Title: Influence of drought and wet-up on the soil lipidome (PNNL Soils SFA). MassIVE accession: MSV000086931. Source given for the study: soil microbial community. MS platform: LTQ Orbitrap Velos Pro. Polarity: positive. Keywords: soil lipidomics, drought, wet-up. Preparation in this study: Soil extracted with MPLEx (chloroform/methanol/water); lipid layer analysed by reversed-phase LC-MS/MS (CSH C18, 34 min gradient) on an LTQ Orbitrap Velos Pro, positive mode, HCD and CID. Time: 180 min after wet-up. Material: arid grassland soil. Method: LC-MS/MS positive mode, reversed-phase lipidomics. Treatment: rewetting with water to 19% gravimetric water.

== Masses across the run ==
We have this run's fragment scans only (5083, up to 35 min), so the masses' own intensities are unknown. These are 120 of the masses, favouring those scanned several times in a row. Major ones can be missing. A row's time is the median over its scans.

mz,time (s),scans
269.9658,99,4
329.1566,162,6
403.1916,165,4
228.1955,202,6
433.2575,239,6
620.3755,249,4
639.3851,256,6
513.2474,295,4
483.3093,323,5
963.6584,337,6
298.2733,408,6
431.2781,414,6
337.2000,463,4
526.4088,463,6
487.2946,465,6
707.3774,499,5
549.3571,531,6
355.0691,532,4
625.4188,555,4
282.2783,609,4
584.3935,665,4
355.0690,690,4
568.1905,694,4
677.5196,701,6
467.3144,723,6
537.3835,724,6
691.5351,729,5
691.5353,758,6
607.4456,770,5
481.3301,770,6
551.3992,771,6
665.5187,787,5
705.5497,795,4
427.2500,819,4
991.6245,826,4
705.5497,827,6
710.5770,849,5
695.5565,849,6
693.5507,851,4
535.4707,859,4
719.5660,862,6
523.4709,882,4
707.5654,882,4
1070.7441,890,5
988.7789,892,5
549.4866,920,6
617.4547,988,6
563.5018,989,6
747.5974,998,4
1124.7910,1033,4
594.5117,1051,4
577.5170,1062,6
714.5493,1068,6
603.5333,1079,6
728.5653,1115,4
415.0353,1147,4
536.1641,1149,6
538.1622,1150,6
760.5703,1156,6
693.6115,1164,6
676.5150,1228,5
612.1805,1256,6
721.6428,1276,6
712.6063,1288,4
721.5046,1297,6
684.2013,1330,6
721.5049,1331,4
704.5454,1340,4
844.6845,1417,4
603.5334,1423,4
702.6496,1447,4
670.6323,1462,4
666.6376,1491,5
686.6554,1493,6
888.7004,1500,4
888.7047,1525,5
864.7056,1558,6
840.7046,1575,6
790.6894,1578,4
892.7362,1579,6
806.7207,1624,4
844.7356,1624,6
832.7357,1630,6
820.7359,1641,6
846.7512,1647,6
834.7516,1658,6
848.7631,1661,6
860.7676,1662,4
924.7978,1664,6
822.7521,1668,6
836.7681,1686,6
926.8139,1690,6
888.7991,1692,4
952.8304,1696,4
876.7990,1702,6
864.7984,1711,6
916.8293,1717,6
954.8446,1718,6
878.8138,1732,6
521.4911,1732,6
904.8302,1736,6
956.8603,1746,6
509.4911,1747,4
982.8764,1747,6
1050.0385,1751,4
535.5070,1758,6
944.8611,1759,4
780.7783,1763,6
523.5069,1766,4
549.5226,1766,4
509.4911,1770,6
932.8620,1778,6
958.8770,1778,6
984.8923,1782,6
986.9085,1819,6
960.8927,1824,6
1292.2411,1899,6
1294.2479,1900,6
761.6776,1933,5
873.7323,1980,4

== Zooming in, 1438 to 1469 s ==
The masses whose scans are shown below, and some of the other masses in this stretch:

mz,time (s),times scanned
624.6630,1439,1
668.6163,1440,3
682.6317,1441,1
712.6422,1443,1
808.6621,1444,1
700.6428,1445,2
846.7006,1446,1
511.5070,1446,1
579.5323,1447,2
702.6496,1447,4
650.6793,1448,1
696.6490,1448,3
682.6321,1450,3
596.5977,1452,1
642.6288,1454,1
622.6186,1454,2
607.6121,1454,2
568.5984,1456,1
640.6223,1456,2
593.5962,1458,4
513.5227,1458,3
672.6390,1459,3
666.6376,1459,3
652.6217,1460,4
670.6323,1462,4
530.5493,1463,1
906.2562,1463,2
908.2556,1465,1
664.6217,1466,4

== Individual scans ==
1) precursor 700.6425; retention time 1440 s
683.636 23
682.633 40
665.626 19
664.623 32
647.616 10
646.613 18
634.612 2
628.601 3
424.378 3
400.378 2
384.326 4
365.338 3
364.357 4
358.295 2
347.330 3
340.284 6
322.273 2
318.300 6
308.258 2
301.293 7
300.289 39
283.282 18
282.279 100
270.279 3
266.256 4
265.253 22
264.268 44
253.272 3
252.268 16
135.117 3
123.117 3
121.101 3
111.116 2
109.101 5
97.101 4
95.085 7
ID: Likely formula C42H85NO6 ([M+H]+, ion C42H86NO6+). Likely class: Sphingolipids.
Peak assignments:
95.085 = C7H11+
109.101 = C8H13+
252.268 = C17H34N+
264.268 = C18H34N+
265.253 = C18H33O+
282.279 = C18H36NO+
300.289 = C18H38NO2+
318.300 = C18H40NO3+
340.284 = C20H38NO3+
384.326 = C26H42NO+
646.613 = C42H80NO3+ loss of 3 H2O
664.623 = C42H82NO4+ loss of 2 H2O
682.633 = C42H84NO5+ loss of H2O

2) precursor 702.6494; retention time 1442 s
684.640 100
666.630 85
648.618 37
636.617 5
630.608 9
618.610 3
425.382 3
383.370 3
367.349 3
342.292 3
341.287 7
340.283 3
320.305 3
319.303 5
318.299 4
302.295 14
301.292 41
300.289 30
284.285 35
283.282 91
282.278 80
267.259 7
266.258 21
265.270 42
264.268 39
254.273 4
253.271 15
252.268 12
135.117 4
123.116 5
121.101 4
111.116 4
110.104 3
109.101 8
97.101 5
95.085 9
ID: Composition C42H86NO6+; not identified further. What was isolated is the M+2 isotope of that ion.

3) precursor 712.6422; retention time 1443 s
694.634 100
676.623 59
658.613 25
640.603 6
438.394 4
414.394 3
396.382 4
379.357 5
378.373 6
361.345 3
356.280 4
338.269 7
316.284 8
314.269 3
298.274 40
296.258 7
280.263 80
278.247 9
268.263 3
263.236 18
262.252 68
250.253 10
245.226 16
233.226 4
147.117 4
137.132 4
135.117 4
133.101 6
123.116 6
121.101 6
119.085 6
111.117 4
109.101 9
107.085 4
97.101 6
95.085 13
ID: A weak lead: Cer 43:1;O5, C43H85NO6, [M+H]+.
Peak assignments:
95.085 = C7H11+
97.101 = C7H13+
109.101 = C8H13+
111.117 = C8H15+
119.085 = C9H11+
121.101 = C9H13+
123.116 = C9H15+
133.101 = C10H13+
135.117 = C10H15+
245.226 = C18H29+
250.253 = C17H32N+
262.252 = C18H32N+
263.236 = C18H31O+
278.247 = C18H32NO+
280.263 = C18H34NO+
296.258 = C18H34NO2+
298.274 = C18H36NO2+
316.284 = C18H38NO3+
338.269 = C20H36NO3+
378.373 = C25H48NO+
379.357 = C25H47O2+
640.603 = C43H78NO2+
658.613 = C43H80NO3+ loss of 3 H2O
676.623 = C43H82NO4+ loss of 2 H2O
694.634 = C43H84NO5+ loss of H2O

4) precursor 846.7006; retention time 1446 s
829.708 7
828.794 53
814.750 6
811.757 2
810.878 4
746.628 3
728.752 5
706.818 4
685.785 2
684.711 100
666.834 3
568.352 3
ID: Tentative composition C48H96NO10+. A better scan would help confirm this.

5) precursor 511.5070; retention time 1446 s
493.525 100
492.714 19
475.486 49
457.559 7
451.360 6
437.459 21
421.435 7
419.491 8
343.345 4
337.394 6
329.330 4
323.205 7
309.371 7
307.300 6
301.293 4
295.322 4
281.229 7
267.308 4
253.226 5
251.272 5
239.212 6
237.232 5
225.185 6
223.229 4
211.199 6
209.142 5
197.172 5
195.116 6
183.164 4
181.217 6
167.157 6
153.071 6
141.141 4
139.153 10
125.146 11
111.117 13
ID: Tentative composition C33H67O3+.

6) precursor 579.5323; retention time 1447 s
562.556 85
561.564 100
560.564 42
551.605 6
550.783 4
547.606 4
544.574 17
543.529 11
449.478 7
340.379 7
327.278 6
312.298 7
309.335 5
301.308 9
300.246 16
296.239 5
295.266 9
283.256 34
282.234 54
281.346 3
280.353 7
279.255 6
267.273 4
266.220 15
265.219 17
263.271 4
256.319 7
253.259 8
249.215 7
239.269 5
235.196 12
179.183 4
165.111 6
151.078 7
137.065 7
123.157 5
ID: Composition C37H71O4+; not identified further. A better scan would help confirm this.

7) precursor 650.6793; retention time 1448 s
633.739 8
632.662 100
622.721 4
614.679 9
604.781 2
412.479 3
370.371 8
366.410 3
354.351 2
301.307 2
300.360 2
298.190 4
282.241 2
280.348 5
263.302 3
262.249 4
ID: Tentative composition C43H88NO2+.

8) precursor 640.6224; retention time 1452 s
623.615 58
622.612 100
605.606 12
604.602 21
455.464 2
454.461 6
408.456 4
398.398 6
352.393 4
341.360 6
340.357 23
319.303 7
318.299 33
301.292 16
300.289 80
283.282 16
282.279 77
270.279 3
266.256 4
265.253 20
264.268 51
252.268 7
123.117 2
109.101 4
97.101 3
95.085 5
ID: Likely the lipid Cer 40:0;O3 (C40H81NO4, [M+H]+).
Peak assignments:
95.085 = C7H11+
252.268 = C17H34N+
264.268 = C18H34N+
265.253 = C18H33O+
282.279 = C18H36NO+
300.289 = C18H38NO2+
318.299 = C18H40NO3+
340.357 = C22H46NO+
398.398 = C25H52NO2+
454.461 = C29H60NO2+
604.602 = C40H78NO2+ loss of 2 H2O
622.612 = C40H80NO3+ loss of H2O

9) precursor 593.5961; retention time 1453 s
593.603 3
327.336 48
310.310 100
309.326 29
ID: Likely CCCCCCCCCCCCCCCCCC(=O)NCCNC(=O)CCCCCCCCCCCCCCCCC or a close isomer (C38H76N2O2, [M+H]+). Likely class: Fatty Acyls.
Peak assignments:
309.326 = C20H41N2+
310.310 = C20H40NO+
327.336 = C20H43N2O+
593.603 = C38H77N2O2+ precursor

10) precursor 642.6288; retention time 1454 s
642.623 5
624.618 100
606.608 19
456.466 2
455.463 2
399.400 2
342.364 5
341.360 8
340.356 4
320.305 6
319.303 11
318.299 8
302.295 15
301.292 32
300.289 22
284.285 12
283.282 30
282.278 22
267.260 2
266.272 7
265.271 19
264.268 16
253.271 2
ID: Composition C40H82NO4+; not identified further. What was isolated is the M+2 isotope of that ion.

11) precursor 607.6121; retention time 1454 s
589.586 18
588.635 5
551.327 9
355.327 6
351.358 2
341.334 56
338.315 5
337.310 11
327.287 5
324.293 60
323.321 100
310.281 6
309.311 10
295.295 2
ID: Composition C39H79N2O2+; not identified further. A better scan would help confirm this.

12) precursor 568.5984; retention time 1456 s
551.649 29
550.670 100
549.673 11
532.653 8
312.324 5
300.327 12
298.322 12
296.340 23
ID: Likely inorganic or metal-containing ion.

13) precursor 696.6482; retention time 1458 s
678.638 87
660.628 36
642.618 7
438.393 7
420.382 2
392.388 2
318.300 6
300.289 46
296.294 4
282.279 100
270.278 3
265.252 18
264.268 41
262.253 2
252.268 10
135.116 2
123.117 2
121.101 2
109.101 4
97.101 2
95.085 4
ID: Likely formula C43H85NO5 ([M+H]+, ion C43H86NO5+). Likely class: Sphingolipids.
Peak assignments:
252.268 = C17H34N+
264.268 = C18H34N+
265.252 = C18H33O+
282.279 = C18H36NO+
300.289 = C18H38NO2+
318.300 = C18H40NO3+
438.393 = C27H52NO3+
642.618 = C43H80NO2+ loss of 3 H2O
660.628 = C43H82NO3+ loss of 2 H2O
678.638 = C43H84NO4+ loss of H2O

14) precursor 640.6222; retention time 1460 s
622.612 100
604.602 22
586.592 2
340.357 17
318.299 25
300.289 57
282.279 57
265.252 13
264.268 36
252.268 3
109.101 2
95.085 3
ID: Likely the lipid Cer 40:0;O3 (C40H81NO4, [M+H]+).
Peak assignments:
264.268 = C18H34N+
265.252 = C18H33O+
282.279 = C18H36NO+
300.289 = C18H38NO2+
318.299 = C18H40NO3+
340.357 = C22H46NO+
604.602 = C40H78NO2+ loss of 2 H2O
622.612 = C40H80NO3+ loss of H2O

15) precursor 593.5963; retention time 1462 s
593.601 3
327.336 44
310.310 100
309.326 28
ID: Likely CCCCCCCCCCCCCCCCCC(=O)NCCNC(=O)CCCCCCCCCCCCCCCCC or a close isomer (C38H76N2O2, [M+H]+). Likely class: Fatty Acyls.
Peak assignments:
309.326 = C20H41N2+
310.310 = C20H40NO+
327.336 = C20H43N2O+
593.601 = C38H77N2O2+ precursor

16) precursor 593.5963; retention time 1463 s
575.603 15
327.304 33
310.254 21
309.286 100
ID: Composition C38H77N2O2+; not identified further. A better scan would help confirm this. Some main peaks are unassigned, so the spectrum may be mixed.

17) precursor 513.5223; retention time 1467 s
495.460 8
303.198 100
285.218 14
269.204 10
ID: Composition C33H69O3+; not identified further. A better scan would help confirm this. Some main peaks are unassigned, so the spectrum may be mixed.

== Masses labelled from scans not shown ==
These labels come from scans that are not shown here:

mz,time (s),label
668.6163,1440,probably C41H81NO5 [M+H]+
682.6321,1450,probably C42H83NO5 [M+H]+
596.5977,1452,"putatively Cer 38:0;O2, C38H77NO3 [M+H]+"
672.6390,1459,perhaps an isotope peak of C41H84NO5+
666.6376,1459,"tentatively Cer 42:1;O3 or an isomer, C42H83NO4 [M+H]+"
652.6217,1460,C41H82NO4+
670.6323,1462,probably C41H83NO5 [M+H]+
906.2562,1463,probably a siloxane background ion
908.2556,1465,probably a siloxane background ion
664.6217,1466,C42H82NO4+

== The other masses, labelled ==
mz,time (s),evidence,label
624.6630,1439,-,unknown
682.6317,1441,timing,probably [M+H-H2O]+ of the molecule that gives 700.6428 (C42H85NO6)
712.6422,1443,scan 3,"tentatively Cer 43:1;O5, C43H85NO6 [M+H]+"
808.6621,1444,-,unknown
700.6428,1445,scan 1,probably C42H85NO6 [M+H]+
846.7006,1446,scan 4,tentatively C48H96NO10+
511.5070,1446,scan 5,tentatively C33H67O3+
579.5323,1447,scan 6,probably C37H71O4+
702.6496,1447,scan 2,perhaps an isotope peak of C42H86NO6+
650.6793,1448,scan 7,tentatively C43H88NO2+
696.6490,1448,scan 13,probably C43H85NO5 [M+H]+
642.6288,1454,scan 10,perhaps an isotope peak of C40H82NO4+
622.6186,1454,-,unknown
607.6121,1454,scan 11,probably C39H79N2O2+
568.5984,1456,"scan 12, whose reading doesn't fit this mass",unknown
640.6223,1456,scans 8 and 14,"likely Cer 40:0;O3, C40H81NO4 [M+H]+"
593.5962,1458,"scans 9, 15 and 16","likely CCCCCCCCCCCCCCCCCC(=O)NCCNC(=O)CCCCCCCCCCCCCCCCC or an isomer, C38H76N2O2 [M+H]+, usually a lab contaminant"
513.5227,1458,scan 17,probably C33H69O3+ (the spectrum may be mixed)
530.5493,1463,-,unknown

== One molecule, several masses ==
- At 1445 s, 2 masses probably come from one molecule, C42H85NO6: 700.6428 [M+H]+ and 682.6317 [M+H-H2O]+.